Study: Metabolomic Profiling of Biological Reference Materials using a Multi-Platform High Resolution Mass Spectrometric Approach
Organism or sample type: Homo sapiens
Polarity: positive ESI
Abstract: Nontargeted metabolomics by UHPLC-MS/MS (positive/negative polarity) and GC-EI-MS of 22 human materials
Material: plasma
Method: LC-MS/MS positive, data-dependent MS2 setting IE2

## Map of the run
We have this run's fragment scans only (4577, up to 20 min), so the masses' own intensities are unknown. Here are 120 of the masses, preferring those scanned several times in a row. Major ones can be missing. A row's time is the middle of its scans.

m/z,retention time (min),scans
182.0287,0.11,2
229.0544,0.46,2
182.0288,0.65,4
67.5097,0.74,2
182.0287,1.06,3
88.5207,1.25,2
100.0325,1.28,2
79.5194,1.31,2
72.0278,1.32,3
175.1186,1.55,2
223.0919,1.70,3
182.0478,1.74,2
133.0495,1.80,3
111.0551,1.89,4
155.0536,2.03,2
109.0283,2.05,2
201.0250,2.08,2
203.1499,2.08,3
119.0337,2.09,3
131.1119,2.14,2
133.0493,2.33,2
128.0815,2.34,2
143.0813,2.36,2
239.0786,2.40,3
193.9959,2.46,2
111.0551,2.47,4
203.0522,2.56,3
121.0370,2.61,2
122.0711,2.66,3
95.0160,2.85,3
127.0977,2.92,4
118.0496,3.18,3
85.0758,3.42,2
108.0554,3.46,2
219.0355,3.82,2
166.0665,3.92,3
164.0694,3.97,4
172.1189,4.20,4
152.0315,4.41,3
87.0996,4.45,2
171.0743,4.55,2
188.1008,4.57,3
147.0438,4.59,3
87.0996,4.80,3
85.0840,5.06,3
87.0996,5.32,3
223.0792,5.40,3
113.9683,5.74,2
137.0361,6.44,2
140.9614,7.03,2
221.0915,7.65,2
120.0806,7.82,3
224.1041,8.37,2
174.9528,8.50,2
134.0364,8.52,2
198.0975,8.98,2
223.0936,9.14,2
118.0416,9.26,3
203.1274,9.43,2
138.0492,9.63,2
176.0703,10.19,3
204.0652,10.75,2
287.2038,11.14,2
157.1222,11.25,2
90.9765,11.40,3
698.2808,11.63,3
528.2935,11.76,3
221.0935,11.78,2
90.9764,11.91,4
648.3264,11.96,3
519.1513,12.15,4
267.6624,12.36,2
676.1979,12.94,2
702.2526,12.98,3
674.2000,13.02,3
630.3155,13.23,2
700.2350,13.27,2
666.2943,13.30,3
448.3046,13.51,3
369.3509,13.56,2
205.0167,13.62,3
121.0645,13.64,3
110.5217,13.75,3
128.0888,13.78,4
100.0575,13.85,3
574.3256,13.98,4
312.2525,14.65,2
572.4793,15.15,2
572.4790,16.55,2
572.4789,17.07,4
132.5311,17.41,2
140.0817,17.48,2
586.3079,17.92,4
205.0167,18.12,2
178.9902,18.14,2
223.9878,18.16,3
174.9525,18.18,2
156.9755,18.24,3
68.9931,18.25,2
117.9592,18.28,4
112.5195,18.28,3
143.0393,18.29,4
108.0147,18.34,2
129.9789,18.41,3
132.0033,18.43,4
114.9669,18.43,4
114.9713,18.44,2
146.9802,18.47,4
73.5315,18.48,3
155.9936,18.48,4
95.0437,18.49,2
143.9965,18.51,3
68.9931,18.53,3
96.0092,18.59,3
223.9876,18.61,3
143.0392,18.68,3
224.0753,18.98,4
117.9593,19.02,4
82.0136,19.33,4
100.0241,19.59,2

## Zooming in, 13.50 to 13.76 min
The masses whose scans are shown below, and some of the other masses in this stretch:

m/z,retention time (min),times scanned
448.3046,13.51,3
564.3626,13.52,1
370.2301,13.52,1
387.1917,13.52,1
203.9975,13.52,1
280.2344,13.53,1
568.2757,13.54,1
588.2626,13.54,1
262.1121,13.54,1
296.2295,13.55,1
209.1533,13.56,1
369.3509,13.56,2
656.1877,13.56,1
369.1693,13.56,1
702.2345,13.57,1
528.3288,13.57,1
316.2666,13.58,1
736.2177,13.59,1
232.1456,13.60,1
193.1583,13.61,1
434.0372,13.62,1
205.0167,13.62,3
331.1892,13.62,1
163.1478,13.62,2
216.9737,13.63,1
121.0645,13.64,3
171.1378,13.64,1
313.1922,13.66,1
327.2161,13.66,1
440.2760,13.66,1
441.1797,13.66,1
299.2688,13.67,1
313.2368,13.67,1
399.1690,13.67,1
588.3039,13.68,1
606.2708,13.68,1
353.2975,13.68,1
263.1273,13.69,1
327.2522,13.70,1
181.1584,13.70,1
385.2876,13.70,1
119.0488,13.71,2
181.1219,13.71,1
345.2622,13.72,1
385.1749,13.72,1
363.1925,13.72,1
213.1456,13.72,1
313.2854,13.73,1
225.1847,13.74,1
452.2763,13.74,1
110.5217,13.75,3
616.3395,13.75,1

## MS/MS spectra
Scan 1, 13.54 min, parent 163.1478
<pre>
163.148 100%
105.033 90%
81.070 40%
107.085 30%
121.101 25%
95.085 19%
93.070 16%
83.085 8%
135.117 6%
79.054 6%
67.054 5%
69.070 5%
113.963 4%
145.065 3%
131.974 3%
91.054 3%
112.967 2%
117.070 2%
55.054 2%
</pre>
The ion is C12H19+. (p = 0.99).
Peak assignments:
  67.054: C5H7+ (loss of C7H12)
  69.070: C5H9+ (loss of C7H10)
  79.054: C6H7+ (loss of C6H12)
  81.070: C6H9+ (loss of C6H10)
  83.085: C6H11+ (loss of C6H8)
  93.070: C7H9+ (loss of C5H10)
  95.085: C7H11+ (loss of C5H8)
  107.085: C8H11+ (loss of C4H8)
  121.101: C9H13+ (loss of C3H6)
  135.117: C10H15+ (loss of C2H4)
  163.148: precursor

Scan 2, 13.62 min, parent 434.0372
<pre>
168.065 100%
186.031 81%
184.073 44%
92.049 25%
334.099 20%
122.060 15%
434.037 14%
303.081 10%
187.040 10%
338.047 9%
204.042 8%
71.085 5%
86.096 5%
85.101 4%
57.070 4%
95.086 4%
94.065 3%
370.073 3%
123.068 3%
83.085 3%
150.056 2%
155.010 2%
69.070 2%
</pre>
By mass alone: 168.065 C8H10NO3+, 122.060 C7H8NO+, 92.049 C6H6N+, 71.085 C5H11+. Ranked ion formulas (unconfirmed): C21H18Cl2NO3S+ 0.20.

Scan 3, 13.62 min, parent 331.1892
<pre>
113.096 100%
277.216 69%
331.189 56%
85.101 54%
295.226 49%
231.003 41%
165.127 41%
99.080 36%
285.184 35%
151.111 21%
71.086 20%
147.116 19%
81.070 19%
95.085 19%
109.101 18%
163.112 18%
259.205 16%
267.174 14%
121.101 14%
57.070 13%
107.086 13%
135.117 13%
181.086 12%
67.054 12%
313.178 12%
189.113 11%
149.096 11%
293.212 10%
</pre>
The ion is C20H27O4+. (p = 0.99).
Peak assignments:
  57.070: C4H9+
  67.054: C5H7+
  71.086: C5H11+
  81.070: C6H9+
  85.101: C6H13+
  95.085: C7H11+
  99.080: C6H11O+
  107.086: C8H11+
  109.101: C8H13+
  113.096: C7H13O+
  121.101: C9H13+
  135.117: C10H15+
  147.116: C11H15+
  149.096: C10H13O+
  151.111: C10H15O+
  163.112: C11H15O+
  165.127: C11H17O+
  181.086: C10H13O3+
  189.113: C9H17O4+
  259.205: C18H27O+ (loss of C2O3)
  267.174: C19H23O+ (loss of CH2O2 + H2O)
  285.184: C19H25O2+ (loss of CH2O2)
  331.189: precursor

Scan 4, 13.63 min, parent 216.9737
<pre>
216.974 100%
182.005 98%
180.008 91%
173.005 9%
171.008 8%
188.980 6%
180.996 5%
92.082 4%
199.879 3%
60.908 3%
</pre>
Reads as calcium adduct ion (CaC8H5N2OS+). (p = 0.60)

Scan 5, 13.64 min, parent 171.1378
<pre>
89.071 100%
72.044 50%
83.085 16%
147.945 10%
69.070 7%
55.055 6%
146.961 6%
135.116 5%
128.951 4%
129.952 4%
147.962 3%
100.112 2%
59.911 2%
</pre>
Likely formula C10H18O2 ([M+H]+, ion C10H19O2+).

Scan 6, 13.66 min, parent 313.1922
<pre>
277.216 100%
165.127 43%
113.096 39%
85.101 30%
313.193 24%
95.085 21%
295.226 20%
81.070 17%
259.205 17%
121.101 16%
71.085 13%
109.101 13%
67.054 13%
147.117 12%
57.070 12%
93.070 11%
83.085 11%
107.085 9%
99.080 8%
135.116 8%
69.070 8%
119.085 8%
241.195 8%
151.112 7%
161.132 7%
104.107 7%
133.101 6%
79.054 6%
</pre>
Mass differences fit HCl to 277.216. By mass alone: 165.127 C11H17O+, 151.112 C10H15O+, 147.117 C11H15+, 135.116 C10H15+, 133.101 C10H13+, 121.101 C9H13+, 119.085 C9H11+, 113.096 C7H13O+, 109.101 C8H13+, 107.085 C8H11+, 104.107 C5H14NO+, 99.080 C6H11O+, 95.085 C7H11+, 93.070 C7H9+, 85.101 C6H13+, 83.085 C6H11+, 81.070 C6H9+, 79.054 C6H7+, 71.085 C5H11+, 69.070 C5H9+, 67.054 C5H7+, 57.070 C4H9+.

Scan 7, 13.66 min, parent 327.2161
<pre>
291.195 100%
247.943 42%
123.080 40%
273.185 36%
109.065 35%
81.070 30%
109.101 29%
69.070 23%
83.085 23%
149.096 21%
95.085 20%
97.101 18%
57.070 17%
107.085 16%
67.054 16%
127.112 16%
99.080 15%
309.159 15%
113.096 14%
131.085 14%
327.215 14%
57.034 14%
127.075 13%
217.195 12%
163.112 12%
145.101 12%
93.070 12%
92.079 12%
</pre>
The ion is C18H31O5+. (p = 1.00).
Peak assignments:
  57.034: C3H5O+
  57.070: C4H9+
  67.054: C5H7+
  69.070: C5H9+
  81.070: C6H9+
  83.085: C6H11+
  93.070: C7H9+
  95.085: C7H11+
  97.101: C7H13+
  99.080: C6H11O+
  107.085: C8H11+
  109.065: C7H9O+
  109.101: C8H13+
  113.096: C7H13O+
  123.080: C8H11O+
  127.075: C7H11O2+
  127.112: C8H15O+
  131.085: C10H11+
  145.101: C11H13+
  149.096: C10H13O+
  163.112: C11H15O+
  217.195: C16H25+
  273.185: C18H25O2+ (loss of 3 H2O)
  291.195: C18H27O3+ (loss of 2 H2O)
  327.215: precursor

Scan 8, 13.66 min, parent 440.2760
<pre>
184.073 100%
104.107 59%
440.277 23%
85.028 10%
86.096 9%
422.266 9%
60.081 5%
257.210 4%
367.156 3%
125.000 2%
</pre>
Lipid: LPC 12:0 (C20H42NO7P, [M+H]+). Branching and the place of the chain on the backbone are not determined.
Peak assignments:
  60.081: C3H10N+
  85.028: C4H5O2+
  86.096: C5H12N+
  104.107: C5H14NO+
  184.073: C5H15NO4P+
  257.210: C15H29O3+
  422.266: C20H41NO6P+ (loss of H2O)
  440.277: precursor

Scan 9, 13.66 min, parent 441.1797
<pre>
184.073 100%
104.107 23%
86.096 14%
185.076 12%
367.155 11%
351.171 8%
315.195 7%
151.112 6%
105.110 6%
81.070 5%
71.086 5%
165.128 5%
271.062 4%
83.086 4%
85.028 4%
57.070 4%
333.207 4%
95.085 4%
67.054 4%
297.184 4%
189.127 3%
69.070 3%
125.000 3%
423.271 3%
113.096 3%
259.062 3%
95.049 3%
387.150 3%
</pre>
By mass alone: 151.112 C10H15O+, 104.107 C5H14NO+, 86.096 C5H12N+, 81.070 C6H9+. Commonly read as 104.107 (choline), though other structures fit.

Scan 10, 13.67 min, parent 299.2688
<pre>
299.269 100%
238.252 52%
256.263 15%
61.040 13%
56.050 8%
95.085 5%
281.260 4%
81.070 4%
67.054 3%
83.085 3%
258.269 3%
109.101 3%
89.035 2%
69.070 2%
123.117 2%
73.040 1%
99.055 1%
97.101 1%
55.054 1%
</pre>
The ion is C17H35N2O2+. (p = 0.98).
Peak assignments:
  56.050: C3H6N+
  67.054: C5H7+
  81.070: C6H9+
  83.085: C6H11+
  89.035: C2H5N2O2+
  95.085: C7H11+
  109.101: C8H13+
  238.252: C16H32N+ (loss of CH3NO2)
  256.263: C16H34NO+ (loss of HNCO)
  299.269: precursor

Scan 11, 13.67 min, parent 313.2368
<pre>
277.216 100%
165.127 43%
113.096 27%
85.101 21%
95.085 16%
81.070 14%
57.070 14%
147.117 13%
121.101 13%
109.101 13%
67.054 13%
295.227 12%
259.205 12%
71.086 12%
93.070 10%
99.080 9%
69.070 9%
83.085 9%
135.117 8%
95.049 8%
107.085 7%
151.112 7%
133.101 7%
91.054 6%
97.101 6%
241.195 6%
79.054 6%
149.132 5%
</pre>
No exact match. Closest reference: FA 18:2;O3 ([M+H-H2O]+ 311.2217), shifted by +2.0157 (+H2). 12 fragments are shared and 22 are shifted. That gives C18H33O4+. Probably two more hydrogens (a reduced form); the site is not known. Treat the relationship as a lead only.
Peak assignments:
  57.070: C4H9+
  67.054: C5H7+
  69.070: C5H9+
  71.086: C5H11+
  79.054: C6H7+
  81.070: C6H9+
  83.085: C6H11+
  85.101: C6H13+
  91.054: C7H7+
  93.070: C7H9+
  95.049: C6H7O+
  95.085: C7H11+
  97.101: C7H13+
  99.080: C6H11O+
  107.085: C8H11+
  109.101: C8H13+
  113.096: C7H13O+
  121.101: C9H13+
  133.101: C10H13+
  135.117: C10H15+
  147.117: C11H15+
  149.132: C11H17+
  151.112: C10H15O+
  165.127: C11H17O+
  241.195: C18H25+
  259.205: C18H27O+ (loss of 3 H2O)
  277.216: C18H29O2+ (loss of 2 H2O)
  295.227: C18H31O3+ (loss of H2O)

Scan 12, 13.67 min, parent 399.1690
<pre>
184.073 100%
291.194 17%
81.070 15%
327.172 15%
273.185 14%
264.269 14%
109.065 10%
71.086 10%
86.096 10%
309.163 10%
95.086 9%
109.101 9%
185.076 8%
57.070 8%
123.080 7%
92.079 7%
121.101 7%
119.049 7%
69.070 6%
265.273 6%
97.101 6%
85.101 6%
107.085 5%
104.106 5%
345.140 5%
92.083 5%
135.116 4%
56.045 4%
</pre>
By mass alone: 123.080 C8H11O+, 121.101 C9H13+, 109.101 C8H13+, 109.065 C7H9O+, 107.085 C8H11+, 104.106 C5H14NO+, 97.101 C7H13+, 95.086 C7H11+, 86.096 C5H12N+, 85.101 C6H13+, 81.070 C6H9+, 71.086 C5H11+, 69.070 C5H9+, 57.070 C4H9+.

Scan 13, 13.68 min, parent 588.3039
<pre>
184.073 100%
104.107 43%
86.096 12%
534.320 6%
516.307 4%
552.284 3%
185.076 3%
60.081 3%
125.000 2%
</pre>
By mass alone: 104.107 C5H14NO+, 86.096 C5H12N+. Commonly read as 104.107 (choline), though other structures fit. Ranked ion formulas (unconfirmed): C27H47N3O9P+ 0.09.

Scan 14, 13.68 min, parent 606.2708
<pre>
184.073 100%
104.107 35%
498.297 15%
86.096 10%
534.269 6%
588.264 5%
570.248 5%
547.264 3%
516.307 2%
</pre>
By mass alone: 104.107 C5H14NO+, 86.096 C5H12N+. Commonly read as 104.107 (choline), though other structures fit.

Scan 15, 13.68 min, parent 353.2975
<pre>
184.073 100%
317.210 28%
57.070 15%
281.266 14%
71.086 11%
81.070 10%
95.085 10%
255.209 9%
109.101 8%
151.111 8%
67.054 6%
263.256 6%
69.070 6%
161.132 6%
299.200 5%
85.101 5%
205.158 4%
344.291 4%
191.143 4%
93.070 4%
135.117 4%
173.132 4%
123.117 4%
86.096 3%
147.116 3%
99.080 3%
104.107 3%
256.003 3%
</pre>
By mass alone: 151.111 C10H15O+, 109.101 C8H13+, 95.085 C7H11+, 81.070 C6H9+, 71.086 C5H11+, 69.070 C5H9+, 67.054 C5H7+, 57.070 C4H9+.

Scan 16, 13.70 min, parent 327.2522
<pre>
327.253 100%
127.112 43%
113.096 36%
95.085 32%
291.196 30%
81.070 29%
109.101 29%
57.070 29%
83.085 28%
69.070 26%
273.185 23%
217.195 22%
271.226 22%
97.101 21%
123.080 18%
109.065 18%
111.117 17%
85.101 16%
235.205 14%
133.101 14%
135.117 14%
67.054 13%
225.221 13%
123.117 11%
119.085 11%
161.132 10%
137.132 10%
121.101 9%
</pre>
The ion is C19H35O4+. (p = 1.00).
Peak assignments:
  57.070: C4H9+
  67.054: C5H7+
  69.070: C5H9+
  81.070: C6H9+
  83.085: C6H11+
  85.101: C6H13+
  95.085: C7H11+
  97.101: C7H13+
  109.065: C7H9O+
  109.101: C8H13+
  111.117: C8H15+
  113.096: C7H13O+
  119.085: C9H11+
  121.101: C9H13+
  123.080: C8H11O+
  123.117: C9H15+
  127.112: C8H15O+
  133.101: C10H13+
  135.117: C10H15+
  137.132: C10H17+
  161.132: C12H17+
  217.195: C16H25+
  225.221: C15H29O+
  235.205: C16H27O+ (loss of C3H8O3)
  271.226: C16H31O3+ (loss of C3H4O)
  327.253: precursor

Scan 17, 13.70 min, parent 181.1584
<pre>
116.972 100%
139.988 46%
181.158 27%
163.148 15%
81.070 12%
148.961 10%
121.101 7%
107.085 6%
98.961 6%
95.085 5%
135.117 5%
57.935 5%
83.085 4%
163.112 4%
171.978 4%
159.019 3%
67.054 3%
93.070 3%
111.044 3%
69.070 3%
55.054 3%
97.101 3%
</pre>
The ion is C12H21O+. Much of the strong signal is not assigned to this ion.

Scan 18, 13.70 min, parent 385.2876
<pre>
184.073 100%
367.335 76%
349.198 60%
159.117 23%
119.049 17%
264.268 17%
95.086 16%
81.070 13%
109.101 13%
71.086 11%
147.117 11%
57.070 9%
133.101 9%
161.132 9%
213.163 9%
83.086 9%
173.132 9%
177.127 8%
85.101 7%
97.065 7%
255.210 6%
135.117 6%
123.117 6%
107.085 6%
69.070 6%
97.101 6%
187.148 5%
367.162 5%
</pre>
By mass alone: 173.132 C13H17+, 161.132 C12H17+, 159.117 C12H15+, 147.117 C11H15+, 135.117 C10H15+, 133.101 C10H13+, 123.117 C9H15+, 109.101 C8H13+, 107.085 C8H11+, 97.101 C7H13+, 97.065 C6H9O+, 95.086 C7H11+, 85.101 C6H13+, 83.086 C6H11+, 81.070 C6H9+, 71.086 C5H11+, 69.070 C5H9+, 57.070 C4H9+.

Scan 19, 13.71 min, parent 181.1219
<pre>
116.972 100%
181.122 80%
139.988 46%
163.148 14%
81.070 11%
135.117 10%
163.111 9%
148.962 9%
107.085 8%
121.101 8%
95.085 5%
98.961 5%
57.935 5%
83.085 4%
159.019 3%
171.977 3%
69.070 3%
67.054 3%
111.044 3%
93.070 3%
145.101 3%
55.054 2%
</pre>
The ion is C11H17O2+. A better scan would help confirm this. Much of the strong signal is not assigned to this ion.

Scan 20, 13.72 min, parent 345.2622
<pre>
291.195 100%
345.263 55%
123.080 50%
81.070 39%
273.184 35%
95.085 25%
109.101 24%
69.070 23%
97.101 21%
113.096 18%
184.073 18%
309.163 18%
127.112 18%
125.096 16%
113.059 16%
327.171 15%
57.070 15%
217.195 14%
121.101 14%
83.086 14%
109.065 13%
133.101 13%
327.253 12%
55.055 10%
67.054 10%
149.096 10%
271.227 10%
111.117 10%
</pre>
Tentative composition C19H37O5+. (p = 0.72).
Peak assignments:
  55.055: C4H7+
  57.070: C4H9+
  67.054: C5H7+
  69.070: C5H9+
  81.070: C6H9+
  83.086: C6H11+
  95.085: C7H11+
  97.101: C7H13+
  109.065: C7H9O+
  109.101: C8H13+
  111.117: C8H15+
  113.059: C6H9O2+
  113.096: C7H13O+
  121.101: C9H13+
  123.080: C8H11O+
  125.096: C8H13O+
  127.112: C8H15O+
  133.101: C10H13+
  149.096: C10H13O+
  217.195: C16H25+
  271.227: C16H31O3+ (loss of C3H6O2)
  327.253: C19H35O4+ (loss of H2O)
  345.263: precursor

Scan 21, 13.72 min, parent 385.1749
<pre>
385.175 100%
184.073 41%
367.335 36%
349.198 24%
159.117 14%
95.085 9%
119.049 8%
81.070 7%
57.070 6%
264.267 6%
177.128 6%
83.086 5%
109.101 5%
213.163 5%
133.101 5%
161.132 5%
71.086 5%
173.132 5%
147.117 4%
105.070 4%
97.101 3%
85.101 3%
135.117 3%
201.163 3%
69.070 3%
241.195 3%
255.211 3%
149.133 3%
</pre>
Mass differences fit HCl to 349.198. By mass alone: 173.132 C13H17+, 161.132 C12H17+, 159.117 C12H15+, 149.133 C11H17+, 147.117 C11H15+, 135.117 C10H15+, 133.101 C10H13+, 109.101 C8H13+, 105.070 C8H9+, 97.101 C7H13+, 95.085 C7H11+, 85.101 C6H13+, 83.086 C6H11+, 81.070 C6H9+, 71.086 C5H11+, 69.070 C5H9+, 57.070 C4H9+.

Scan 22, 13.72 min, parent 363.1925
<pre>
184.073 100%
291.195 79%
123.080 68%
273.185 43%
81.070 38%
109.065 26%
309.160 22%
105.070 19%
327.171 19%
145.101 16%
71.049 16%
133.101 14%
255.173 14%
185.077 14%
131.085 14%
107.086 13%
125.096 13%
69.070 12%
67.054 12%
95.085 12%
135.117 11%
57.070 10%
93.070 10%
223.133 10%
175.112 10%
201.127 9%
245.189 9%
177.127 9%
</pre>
Mass differences fit 2 H2O to 327.171, 3 H2O to 309.160. By mass alone: 145.101 C11H13+, 135.117 C10H15+, 133.101 C10H13+, 131.085 C10H11+, 125.096 C8H13O+, 123.080 C8H11O+, 109.065 C7H9O+, 107.086 C8H11+, 105.070 C8H9+, 95.085 C7H11+, 93.070 C7H9+, 81.070 C6H9+, 71.049 C4H7O+, 69.070 C5H9+, 67.054 C5H7+, 57.070 C4H9+. Ranked ion formulas (unconfirmed): C19H32KO4+ 0.14.

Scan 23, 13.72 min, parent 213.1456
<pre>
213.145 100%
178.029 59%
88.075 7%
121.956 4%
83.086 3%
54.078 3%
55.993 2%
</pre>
Unknown.

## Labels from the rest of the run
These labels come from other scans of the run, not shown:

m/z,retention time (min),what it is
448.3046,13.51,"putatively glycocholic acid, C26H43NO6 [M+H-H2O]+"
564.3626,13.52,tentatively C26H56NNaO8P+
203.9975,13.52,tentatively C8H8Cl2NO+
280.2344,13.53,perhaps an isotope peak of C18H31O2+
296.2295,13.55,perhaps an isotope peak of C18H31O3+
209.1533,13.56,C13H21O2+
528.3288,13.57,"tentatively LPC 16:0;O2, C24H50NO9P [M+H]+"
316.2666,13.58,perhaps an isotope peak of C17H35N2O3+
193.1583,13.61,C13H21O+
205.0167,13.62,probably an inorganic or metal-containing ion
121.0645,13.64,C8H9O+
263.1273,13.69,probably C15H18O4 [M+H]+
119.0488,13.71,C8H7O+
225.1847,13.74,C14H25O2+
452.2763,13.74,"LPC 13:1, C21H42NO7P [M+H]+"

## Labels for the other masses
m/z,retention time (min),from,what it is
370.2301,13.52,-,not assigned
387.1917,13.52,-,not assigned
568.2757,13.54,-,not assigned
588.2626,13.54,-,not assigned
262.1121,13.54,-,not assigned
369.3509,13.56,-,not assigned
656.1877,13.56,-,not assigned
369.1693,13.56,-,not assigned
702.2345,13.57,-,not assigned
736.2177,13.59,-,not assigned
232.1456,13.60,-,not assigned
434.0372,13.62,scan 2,not assigned
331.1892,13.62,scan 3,C20H27O4+
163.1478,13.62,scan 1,C12H19+
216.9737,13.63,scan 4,probably a calcium adduct ion
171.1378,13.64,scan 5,probably C10H18O2 [M+H]+
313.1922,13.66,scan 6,not assigned
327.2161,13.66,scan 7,C18H31O5+
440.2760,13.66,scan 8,"LPC 12:0, C20H42NO7P [M+H]+"
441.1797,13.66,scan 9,not assigned
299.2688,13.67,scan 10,C17H35N2O2+
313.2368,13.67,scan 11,C18H33O4+
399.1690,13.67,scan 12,not assigned
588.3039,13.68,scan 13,not assigned
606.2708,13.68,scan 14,not assigned
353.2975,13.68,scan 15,not assigned
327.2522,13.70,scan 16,C19H35O4+
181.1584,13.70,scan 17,probably C12H21O+ (the spectrum may be mixed)
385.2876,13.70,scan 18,not assigned
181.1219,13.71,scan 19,probably C11H17O2+ (the spectrum may be mixed)
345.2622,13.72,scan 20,tentatively C19H37O5+
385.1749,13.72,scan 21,not assigned
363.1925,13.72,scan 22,not assigned
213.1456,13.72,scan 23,not assigned
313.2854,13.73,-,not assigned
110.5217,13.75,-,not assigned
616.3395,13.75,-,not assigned